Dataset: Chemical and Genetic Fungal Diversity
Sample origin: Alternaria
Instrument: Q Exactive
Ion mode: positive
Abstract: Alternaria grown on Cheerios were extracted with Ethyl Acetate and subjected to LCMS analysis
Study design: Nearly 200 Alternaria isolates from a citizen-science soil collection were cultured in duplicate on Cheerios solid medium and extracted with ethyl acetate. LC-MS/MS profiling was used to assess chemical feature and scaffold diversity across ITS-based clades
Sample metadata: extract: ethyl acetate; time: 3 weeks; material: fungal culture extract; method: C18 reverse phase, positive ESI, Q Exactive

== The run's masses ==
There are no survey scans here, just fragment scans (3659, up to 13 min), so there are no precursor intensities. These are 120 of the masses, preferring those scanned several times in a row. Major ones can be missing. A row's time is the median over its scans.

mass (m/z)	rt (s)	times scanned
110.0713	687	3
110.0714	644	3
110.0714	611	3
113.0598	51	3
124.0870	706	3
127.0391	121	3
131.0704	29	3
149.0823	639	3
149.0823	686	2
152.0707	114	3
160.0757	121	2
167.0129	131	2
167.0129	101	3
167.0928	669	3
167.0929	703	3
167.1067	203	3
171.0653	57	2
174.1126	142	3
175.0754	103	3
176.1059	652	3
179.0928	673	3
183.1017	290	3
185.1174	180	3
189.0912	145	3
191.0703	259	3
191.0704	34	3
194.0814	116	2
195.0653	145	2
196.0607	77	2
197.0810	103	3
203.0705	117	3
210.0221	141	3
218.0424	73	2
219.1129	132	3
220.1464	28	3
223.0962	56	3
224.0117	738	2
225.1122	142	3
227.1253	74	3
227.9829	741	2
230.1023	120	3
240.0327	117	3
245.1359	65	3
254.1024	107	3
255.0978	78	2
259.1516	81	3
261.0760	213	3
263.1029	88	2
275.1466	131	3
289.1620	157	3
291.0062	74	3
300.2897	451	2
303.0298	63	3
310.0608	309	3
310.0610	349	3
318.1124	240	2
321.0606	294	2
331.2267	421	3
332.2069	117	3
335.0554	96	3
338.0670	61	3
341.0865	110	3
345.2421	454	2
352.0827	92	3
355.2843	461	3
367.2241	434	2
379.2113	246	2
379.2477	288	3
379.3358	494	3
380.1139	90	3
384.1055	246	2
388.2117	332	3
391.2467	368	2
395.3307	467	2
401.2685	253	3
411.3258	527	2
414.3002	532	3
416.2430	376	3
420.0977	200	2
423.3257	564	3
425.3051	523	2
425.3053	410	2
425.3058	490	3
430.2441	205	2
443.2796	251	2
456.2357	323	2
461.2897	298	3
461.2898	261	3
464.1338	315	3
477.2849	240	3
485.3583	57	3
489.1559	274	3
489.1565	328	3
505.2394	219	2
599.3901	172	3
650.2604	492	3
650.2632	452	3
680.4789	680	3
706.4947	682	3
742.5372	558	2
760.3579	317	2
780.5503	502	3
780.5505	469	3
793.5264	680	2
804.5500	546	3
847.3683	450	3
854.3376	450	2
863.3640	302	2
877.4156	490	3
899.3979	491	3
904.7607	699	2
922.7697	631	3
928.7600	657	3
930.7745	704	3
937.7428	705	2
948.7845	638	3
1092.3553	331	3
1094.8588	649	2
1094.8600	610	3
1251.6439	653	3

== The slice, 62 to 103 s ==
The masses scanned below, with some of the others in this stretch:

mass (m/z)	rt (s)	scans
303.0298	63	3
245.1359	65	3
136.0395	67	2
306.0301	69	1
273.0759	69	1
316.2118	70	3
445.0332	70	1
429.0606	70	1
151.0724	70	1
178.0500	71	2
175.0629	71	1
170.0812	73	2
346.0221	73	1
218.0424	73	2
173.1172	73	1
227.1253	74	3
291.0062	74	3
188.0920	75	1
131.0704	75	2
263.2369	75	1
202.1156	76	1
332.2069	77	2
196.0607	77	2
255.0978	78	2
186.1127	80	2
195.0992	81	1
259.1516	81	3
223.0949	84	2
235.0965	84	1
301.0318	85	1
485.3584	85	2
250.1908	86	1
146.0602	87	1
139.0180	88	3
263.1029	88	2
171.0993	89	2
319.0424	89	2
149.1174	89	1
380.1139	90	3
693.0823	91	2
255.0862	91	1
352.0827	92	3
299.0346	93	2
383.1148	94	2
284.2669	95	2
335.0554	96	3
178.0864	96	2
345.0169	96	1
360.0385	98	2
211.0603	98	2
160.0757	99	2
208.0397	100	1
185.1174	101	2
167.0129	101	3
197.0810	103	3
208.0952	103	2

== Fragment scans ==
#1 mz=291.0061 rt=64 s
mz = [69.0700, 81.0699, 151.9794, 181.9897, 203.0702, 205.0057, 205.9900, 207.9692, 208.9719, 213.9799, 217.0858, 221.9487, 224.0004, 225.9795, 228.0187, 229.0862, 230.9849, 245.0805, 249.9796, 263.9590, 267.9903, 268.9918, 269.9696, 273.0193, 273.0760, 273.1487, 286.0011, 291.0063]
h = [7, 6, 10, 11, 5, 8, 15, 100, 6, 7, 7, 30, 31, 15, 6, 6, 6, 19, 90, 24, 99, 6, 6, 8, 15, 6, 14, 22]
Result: Probably not a sample metabolite as such: iron adduct ion, FeC11H11N2O4+. Estimated probability 0.80.

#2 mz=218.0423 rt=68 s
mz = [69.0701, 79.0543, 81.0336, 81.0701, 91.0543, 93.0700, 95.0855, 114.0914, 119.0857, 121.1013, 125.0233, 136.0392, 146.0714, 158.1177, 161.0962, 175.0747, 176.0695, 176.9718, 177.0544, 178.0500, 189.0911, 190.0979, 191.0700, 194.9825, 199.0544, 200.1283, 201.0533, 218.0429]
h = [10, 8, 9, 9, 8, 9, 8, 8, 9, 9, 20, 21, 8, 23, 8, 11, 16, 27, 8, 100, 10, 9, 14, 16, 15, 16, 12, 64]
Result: Tentatively N-Acetyl Mesalazine, CC(=O)Nc1ccc(O)c(C(=O)O)c1 or a related isomer (C9H9NO4, [M+Na]+).

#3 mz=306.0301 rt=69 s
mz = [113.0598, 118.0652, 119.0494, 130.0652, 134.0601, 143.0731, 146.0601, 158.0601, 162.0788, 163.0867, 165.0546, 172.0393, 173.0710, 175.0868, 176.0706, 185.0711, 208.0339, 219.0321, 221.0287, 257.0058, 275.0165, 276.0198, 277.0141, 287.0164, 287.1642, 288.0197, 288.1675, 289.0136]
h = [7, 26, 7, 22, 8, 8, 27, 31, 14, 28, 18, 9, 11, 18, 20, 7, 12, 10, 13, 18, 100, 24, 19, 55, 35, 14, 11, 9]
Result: Unassigned.

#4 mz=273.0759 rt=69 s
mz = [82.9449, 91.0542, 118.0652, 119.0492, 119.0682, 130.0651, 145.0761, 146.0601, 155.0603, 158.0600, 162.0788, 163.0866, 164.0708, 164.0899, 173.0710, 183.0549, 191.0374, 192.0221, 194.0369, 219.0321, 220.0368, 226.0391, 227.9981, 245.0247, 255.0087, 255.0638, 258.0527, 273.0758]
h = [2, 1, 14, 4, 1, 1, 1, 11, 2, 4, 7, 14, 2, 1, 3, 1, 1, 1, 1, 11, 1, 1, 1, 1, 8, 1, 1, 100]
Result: Probably not a sample metabolite as such: calcium adduct ion, CaC9H17N2O5+. Estimated probability 0.50.

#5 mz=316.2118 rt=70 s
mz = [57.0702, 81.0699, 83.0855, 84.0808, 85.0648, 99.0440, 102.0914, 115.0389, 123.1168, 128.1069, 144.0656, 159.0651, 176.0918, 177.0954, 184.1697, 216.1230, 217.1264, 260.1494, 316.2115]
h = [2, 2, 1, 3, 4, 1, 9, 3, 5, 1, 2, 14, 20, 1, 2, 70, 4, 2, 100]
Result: [M+H]+ of C16H29NO5; best candidate, uncertain: COC(=O)CCC(=O)OCCN1C(C)(C)CC(O)CC1(C)C. Estimated probability 0.66.
Chance of each structure for C16H29NO5 [M+H]+:
- COC(=O)CCC(=O)OCCN1C(C)(C)CC(O)CC1(C)C: 0.66
- C=C(CC(=O)OC)OOCCN1C(C)(C)CC(O)CC1(C)C: 0.06
- COC(=O)CCC(=O)OCCN1C(C)(C)CCC(O)C1(C)C: 0.03
- something else: 0.25
Annotated peaks:
- 84.0808 C5H10N+
- 85.0648 C5H9O+
- 102.0914 C5H12NO+
- 115.0389 C5H7O3+
- 123.1168 C9H15+
- 159.0651 C7H11O4+
- 176.0918 C7H14NO4+
- 216.1230 C10H18NO4+
- 316.2115 C16H30NO5+ (precursor)

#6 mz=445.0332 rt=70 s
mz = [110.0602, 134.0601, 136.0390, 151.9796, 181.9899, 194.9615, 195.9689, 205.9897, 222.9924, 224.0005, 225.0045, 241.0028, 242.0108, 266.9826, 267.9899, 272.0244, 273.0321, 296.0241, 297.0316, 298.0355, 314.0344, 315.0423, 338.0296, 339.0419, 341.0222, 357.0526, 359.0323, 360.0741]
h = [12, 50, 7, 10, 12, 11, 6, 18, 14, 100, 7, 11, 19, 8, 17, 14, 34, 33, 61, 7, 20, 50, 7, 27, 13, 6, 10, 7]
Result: Losses from the precursor: C3H2O3 to 359.0323. Fragments with one fitting formula: 136.0390 C7H6NO2+, 110.0602 C6H8NO+.

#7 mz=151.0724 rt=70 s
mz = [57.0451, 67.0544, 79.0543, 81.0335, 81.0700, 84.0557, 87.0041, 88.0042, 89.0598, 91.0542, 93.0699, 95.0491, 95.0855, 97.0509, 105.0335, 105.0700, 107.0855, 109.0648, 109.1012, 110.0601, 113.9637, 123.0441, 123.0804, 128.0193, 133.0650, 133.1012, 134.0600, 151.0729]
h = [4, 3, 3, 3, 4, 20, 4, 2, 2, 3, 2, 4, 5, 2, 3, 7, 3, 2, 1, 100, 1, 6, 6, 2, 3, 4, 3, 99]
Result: Fragments with one fitting formula: 110.0601 C6H8NO+, 84.0557 C3H6N3+.

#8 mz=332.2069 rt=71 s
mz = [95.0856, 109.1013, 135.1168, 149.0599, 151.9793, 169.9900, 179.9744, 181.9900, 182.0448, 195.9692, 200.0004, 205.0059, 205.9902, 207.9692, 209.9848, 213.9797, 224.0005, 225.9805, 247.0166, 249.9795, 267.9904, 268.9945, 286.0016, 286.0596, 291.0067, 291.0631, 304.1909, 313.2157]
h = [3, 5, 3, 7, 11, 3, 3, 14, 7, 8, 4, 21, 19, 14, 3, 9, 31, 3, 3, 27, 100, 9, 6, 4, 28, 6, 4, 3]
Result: The ion is C16H30NO6+. This scan alone may not settle the call. Some main peaks are unassigned, so the spectrum may be mixed.

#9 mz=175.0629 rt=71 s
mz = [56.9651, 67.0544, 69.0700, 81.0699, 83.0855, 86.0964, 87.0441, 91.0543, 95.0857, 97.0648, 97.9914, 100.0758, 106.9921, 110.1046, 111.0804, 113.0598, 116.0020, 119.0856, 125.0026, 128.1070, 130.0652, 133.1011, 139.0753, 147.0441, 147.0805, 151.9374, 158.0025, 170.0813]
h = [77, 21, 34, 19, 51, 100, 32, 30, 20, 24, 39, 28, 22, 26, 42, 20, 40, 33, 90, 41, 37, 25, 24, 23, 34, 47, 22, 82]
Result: Fragments with one fitting formula: 130.0652 C9H8N+, 111.0804 C7H11O+, 100.0758 C5H10NO+, 97.0648 C6H9O+, 95.0857 C7H11+, 86.0964 C5H12N+, 83.0855 C6H11+, 81.0699 C6H9+, 69.0700 C5H9+, 67.0544 C5H7+. Possible markers: 130.0652 (indole methylene), 86.0964 (leucine or isoleucine immonium).

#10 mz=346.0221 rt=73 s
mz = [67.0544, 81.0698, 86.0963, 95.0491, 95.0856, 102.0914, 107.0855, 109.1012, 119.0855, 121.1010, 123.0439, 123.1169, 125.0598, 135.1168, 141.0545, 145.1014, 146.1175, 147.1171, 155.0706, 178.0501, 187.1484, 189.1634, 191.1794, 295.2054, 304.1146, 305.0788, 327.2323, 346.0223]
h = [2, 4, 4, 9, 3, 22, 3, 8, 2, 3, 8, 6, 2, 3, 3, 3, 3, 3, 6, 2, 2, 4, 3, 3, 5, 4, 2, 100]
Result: Fragments with one fitting formula: 155.0706 C8H11O3+, 145.1014 C11H13+, 141.0545 C7H9O3+, 135.1168 C10H15+, 125.0598 C7H9O2+, 123.1169 C9H15+, 123.0439 C7H7O2+, 121.1010 C9H13+, 119.0855 C9H11+, 109.1012 C8H13+, 107.0855 C8H11+, 102.0914 C5H12NO+, 95.0856 C7H11+, 95.0491 C6H7O+, 86.0963 C5H12N+, 81.0698 C6H9+, 67.0544 C5H7+. Possible markers: 86.0963 (leucine or isoleucine immonium).

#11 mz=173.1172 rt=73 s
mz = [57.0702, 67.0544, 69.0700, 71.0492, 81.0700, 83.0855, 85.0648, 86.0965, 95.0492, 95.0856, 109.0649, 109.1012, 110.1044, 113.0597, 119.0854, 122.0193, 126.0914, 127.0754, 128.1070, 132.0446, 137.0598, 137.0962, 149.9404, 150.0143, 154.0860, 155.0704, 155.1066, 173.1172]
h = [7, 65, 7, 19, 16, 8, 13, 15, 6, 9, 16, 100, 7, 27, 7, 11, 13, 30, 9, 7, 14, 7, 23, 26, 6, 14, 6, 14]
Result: Losses from the precursor: C2H6O to 127.0754, CH2O2 + H2O to 109.1012. Fragments with one fitting formula: 155.1066 C9H15O2+, 128.1070 C7H14NO+, 127.0754 C7H11O2+, 126.0914 C7H12NO+, 113.0597 C6H9O2+, 109.1012 C8H13+, 95.0856 C7H11+, 85.0648 C5H9O+, 83.0855 C6H11+, 81.0700 C6H9+, 71.0492 C4H7O+, 69.0700 C5H9+, 67.0544 C5H7+, 57.0702 C4H9+.

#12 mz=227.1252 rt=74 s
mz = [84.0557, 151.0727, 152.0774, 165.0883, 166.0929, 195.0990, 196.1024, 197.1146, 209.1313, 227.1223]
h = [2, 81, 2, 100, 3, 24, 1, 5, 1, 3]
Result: Losses from the precursor: CH4O to 195.0990. Formula candidates: C10H20NaO4+, score 0.10.

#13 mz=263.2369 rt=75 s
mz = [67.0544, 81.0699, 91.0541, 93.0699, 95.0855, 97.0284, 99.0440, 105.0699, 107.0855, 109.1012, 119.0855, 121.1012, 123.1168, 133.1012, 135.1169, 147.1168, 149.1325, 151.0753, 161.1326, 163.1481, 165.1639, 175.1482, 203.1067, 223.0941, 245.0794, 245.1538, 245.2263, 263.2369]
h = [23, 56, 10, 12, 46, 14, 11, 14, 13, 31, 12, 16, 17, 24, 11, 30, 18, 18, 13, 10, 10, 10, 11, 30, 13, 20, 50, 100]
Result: Ion C18H31O+, likely [M+H-H2O]+ of C18H32O2; structure open. Estimated probability 0.78.
Annotated peaks:
- 67.0544 C5H7+
- 81.0699 C6H9+
- 91.0541 C7H7+
- 93.0699 C7H9+
- 95.0855 C7H11+
- 105.0699 C8H9+
- 107.0855 C8H11+
- 109.1012 C8H13+
- 119.0855 C9H11+
- 121.1012 C9H13+
- 123.1168 C9H15+
- 133.1012 C10H13+
- 135.1169 C10H15+
- 147.1168 C11H15+
- 149.1325 C11H17+
- 161.1326 C12H17+
- 163.1481 C12H19+
- 165.1639 C12H21+
- 175.1482 C13H19+
- 245.2263 C18H29+
- 263.2369 C18H31O+ (precursor)

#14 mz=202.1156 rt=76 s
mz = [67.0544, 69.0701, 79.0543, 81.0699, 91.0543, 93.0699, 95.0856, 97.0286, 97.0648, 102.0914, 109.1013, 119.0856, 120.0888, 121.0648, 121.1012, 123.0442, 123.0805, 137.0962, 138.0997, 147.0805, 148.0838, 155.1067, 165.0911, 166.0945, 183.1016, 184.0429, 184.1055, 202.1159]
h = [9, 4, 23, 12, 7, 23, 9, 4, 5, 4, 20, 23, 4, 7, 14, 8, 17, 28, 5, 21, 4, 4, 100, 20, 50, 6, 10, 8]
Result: Ion C10H17O4+, likely [M+H]+ of C10H16O4; structure open. The selected precursor is its M+1 isotope peak. Estimated probability 0.86.

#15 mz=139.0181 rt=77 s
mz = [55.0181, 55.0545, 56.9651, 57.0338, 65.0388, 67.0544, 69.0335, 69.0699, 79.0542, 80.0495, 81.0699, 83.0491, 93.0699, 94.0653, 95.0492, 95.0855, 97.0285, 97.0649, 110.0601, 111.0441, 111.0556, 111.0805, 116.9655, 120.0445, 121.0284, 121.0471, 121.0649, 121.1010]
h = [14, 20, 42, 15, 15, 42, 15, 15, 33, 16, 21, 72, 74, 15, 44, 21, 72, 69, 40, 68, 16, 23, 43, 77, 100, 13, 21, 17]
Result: Fragments with one fitting formula: 65.0388 C5H5+.

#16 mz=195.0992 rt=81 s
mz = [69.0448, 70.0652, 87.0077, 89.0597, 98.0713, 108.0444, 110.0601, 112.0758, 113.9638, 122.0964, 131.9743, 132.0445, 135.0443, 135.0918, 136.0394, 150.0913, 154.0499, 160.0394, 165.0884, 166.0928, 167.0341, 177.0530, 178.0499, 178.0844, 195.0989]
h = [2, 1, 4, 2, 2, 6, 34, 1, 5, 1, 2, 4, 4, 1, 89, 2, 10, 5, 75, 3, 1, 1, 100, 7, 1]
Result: Best ion formula, uncertain: C9H16NaO3+. This scan alone may not settle the call. Some main peaks are unassigned, so the spectrum may be mixed.

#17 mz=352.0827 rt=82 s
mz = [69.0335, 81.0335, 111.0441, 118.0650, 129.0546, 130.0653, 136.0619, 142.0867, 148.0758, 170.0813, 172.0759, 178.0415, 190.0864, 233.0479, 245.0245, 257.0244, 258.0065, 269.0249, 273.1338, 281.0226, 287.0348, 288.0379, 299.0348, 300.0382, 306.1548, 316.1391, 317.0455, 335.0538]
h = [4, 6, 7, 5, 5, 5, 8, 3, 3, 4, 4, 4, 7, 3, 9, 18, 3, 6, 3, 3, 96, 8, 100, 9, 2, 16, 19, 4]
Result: [M+NH4]+ of C13H16Cl2N2O4; best candidate, uncertain: CC(=O)Nc1ccc(C(O)C(CO)NC(=O)C(Cl)Cl)cc1. Estimated probability 0.66.
Chance of each structure for C13H16Cl2N2O4 [M+NH4]+:
- CC(=O)Nc1ccc(C(O)C(CO)NC(=O)C(Cl)Cl)cc1: 0.66
- CC(=O)Nc1cccc(C(O)C(CO)NC(=O)C(Cl)Cl)c1 (in silico): 0.03
- something else: 0.31
Annotated peaks:
- 81.0335 C5H5O+
- 111.0441 C6H7O2+
- 118.0650 C8H8N+
- 129.0546 C6H9O3+
- 130.0653 C9H8N+
- 170.0813 C8H12NO3+
- 190.0864 C11H12NO2+
- 245.0245 C10H11Cl2N2O+
- 257.0244 C11H11Cl2N2O+
- 269.0249 C12H11Cl2N2O+
- 287.0348 C12H13Cl2N2O2+
- 299.0348 C13H13Cl2N2O2+
- 317.0455 C13H15Cl2N2O3+

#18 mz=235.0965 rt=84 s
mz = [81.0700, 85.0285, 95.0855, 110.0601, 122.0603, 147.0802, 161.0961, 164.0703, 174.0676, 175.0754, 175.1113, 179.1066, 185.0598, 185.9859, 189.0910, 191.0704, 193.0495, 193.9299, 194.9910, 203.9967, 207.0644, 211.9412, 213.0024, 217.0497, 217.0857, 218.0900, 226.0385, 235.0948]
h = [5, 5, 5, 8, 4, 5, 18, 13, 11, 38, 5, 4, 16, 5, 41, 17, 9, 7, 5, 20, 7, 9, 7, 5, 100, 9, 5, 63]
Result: Losses from the precursor: H2O to 217.0857, CH2O2 to 189.0910, C2H4O2 to 175.0754, C2H2O3 to 161.0961. Formula candidates: C13H15O4+, score 0.97. Top candidate: [M+H]+ of C13H14O4. Assuming C13H15O4+: assigned product ions: 217.0857 C13H13O3+, 207.0644 C11H11O4+, 193.0495 C10H9O4+, 191.0704 C11H11O3+, 189.0910 C12H13O2+, 185.0598 C12H9O2+, 179.1066 C11H15O2+, 175.0754 C11H11O2+, 161.0961 C11H13O+, 147.0802 C10H11O+, 95.0855 C7H11+, 85.0285 C4H5O2+, 81.0700 C6H9+.

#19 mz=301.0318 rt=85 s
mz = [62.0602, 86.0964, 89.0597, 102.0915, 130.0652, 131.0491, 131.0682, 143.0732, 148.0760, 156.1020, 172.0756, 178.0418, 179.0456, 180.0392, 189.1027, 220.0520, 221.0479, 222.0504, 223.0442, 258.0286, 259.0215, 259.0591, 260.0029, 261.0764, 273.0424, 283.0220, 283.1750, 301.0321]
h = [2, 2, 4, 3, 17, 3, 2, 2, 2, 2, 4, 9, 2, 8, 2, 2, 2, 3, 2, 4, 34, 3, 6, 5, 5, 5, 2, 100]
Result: Ion C13H10NaO7+, likely [M+Na]+ of C13H10O7; structure open.

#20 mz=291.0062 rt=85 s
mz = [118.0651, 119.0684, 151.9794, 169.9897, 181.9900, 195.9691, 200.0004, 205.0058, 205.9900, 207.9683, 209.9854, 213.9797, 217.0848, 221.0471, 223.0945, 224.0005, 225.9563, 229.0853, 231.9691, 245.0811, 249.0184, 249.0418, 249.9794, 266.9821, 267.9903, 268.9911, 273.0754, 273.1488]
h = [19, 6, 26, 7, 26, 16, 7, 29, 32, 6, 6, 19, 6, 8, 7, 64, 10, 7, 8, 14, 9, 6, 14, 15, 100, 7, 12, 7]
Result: Probably not a sample metabolite as such: iron adduct ion, FeC11H11N2O4+. Estimated probability 0.90.

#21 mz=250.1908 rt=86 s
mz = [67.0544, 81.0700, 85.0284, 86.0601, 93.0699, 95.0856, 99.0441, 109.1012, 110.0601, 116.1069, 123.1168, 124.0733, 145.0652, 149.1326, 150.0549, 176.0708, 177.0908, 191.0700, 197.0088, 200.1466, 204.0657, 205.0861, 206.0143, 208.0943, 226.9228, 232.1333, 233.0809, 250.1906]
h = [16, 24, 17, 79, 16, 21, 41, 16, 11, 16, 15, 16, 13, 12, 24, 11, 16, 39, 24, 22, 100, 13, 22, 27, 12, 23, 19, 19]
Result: Fragments with one fitting formula: 149.1326 C11H17+, 123.1168 C9H15+, 116.1069 C6H14NO+, 110.0601 C6H8NO+, 109.1012 C8H13+, 95.0856 C7H11+, 93.0699 C7H9+, 86.0601 C4H8NO+, 81.0700 C6H9+, 67.0544 C5H7+.

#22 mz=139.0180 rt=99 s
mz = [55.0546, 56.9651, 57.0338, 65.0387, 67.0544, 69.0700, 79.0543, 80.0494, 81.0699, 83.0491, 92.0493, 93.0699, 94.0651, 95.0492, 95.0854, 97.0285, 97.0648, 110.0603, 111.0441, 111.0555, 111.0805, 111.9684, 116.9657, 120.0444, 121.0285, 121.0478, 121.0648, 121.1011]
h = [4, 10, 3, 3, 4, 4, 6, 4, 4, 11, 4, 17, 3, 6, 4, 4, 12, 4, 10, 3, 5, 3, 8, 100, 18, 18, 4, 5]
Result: Unassigned.

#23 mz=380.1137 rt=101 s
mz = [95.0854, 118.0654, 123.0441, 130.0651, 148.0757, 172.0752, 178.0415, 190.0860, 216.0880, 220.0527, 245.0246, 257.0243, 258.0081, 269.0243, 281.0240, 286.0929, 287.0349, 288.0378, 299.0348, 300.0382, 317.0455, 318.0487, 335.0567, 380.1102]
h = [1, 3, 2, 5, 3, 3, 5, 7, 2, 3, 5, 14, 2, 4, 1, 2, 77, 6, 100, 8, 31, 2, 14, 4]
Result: Losses from the precursor: C2H7N to 335.0567. Fragments with one fitting formula: 130.0651 C9H8N+.

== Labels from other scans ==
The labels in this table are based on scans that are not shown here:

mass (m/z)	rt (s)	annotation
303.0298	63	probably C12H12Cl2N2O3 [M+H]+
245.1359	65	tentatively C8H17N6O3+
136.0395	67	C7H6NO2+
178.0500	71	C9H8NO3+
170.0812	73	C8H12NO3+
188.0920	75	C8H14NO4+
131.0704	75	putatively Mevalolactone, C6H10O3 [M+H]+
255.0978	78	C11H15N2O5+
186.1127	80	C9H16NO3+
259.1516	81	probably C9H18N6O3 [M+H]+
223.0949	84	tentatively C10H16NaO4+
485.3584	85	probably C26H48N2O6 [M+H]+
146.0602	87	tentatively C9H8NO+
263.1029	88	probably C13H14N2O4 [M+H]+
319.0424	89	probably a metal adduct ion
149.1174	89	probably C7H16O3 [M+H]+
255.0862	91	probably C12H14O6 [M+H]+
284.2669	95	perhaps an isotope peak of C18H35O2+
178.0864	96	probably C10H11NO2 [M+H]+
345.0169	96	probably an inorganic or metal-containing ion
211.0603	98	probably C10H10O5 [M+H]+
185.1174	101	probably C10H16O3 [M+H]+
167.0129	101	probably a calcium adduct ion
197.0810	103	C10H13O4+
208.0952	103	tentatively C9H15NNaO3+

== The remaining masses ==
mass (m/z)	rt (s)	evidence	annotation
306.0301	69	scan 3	unassigned
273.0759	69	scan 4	probably a calcium adduct ion
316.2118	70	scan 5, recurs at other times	tentatively COC(=O)CCC(=O)OCCN1C(C)(C)CC(O)CC1(C)C, C16H29NO5 [M+H]+, usually a lab contaminant (perhaps background, or a peak's tail)
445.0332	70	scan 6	unassigned
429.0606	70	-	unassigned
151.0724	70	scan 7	unassigned
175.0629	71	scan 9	unassigned
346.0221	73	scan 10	unassigned
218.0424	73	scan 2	tentatively N-Acetyl Mesalazine or an isomer, C9H9NO4 [M+Na]+
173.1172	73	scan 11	unassigned
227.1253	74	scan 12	unassigned
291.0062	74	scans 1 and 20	probably an iron adduct ion
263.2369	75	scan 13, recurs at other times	probably C18H32O2 [M+H-H2O]+ (perhaps background, or a peak's tail)
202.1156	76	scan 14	perhaps an isotope peak of C10H17O4+
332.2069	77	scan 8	probably C16H30NO6+ (the spectrum may be mixed)
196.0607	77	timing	probably [M+H]+ of the molecule that gives 218.0424 (tentatively N-Acetyl Mesalazine or an isomer)
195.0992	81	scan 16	tentatively C9H16NaO3+ (the spectrum may be mixed)
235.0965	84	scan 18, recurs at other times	unassigned (perhaps background, or a peak's tail)
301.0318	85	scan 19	probably C13H10O7 [M+Na]+
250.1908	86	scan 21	unassigned
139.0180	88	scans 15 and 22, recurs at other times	unassigned (perhaps background, or a peak's tail)
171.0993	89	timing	probably [M+Na]+ of the molecule that gives 149.1174 (C7H16O3)
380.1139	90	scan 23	unassigned
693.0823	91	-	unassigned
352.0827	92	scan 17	tentatively CC(=O)Nc1ccc(C(O)C(CO)NC(=O)C(Cl)Cl)cc1, C13H16Cl2N2O4 [M+NH4]+
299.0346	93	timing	probably [M+H-2H2O]+ of the molecule that gives 352.0827 (tentatively CC(=O)Nc1ccc(C(O)C(CO)NC(=O)C(Cl)Cl)cc1)
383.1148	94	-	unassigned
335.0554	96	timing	probably [M+H]+ of the molecule that gives 352.0827 (tentatively CC(=O)Nc1ccc(C(O)C(CO)NC(=O)C(Cl)Cl)cc1)
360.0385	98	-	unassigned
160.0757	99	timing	probably [M+H-H2O]+ of the molecule that gives 178.0864 (C10H11NO2)
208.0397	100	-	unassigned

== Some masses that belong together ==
- At 73 s, 2 masses probably come from one molecule, tentatively N-Acetyl Mesalazine or an isomer (C9H9NO4): 218.0424 [M+Na]+ and 196.0607 [M+H]+.
- At 89 s, 2 masses probably come from one molecule, C7H16O3: 149.1174 [M+H]+ and 171.0993 [M+Na]+.
- At 92 s, 3 masses probably come from one molecule, tentatively CC(=O)Nc1ccc(C(O)C(CO)NC(=O)C(Cl)Cl)cc1 (C13H16Cl2N2O4): 352.0827 [M+NH4]+, 335.0554 [M+H]+ and 299.0346 [M+H-2H2O]+.
- At 96 s, 2 masses probably come from one molecule, C10H11NO2: 178.0864 [M+H]+ and 160.0757 [M+H-H2O]+.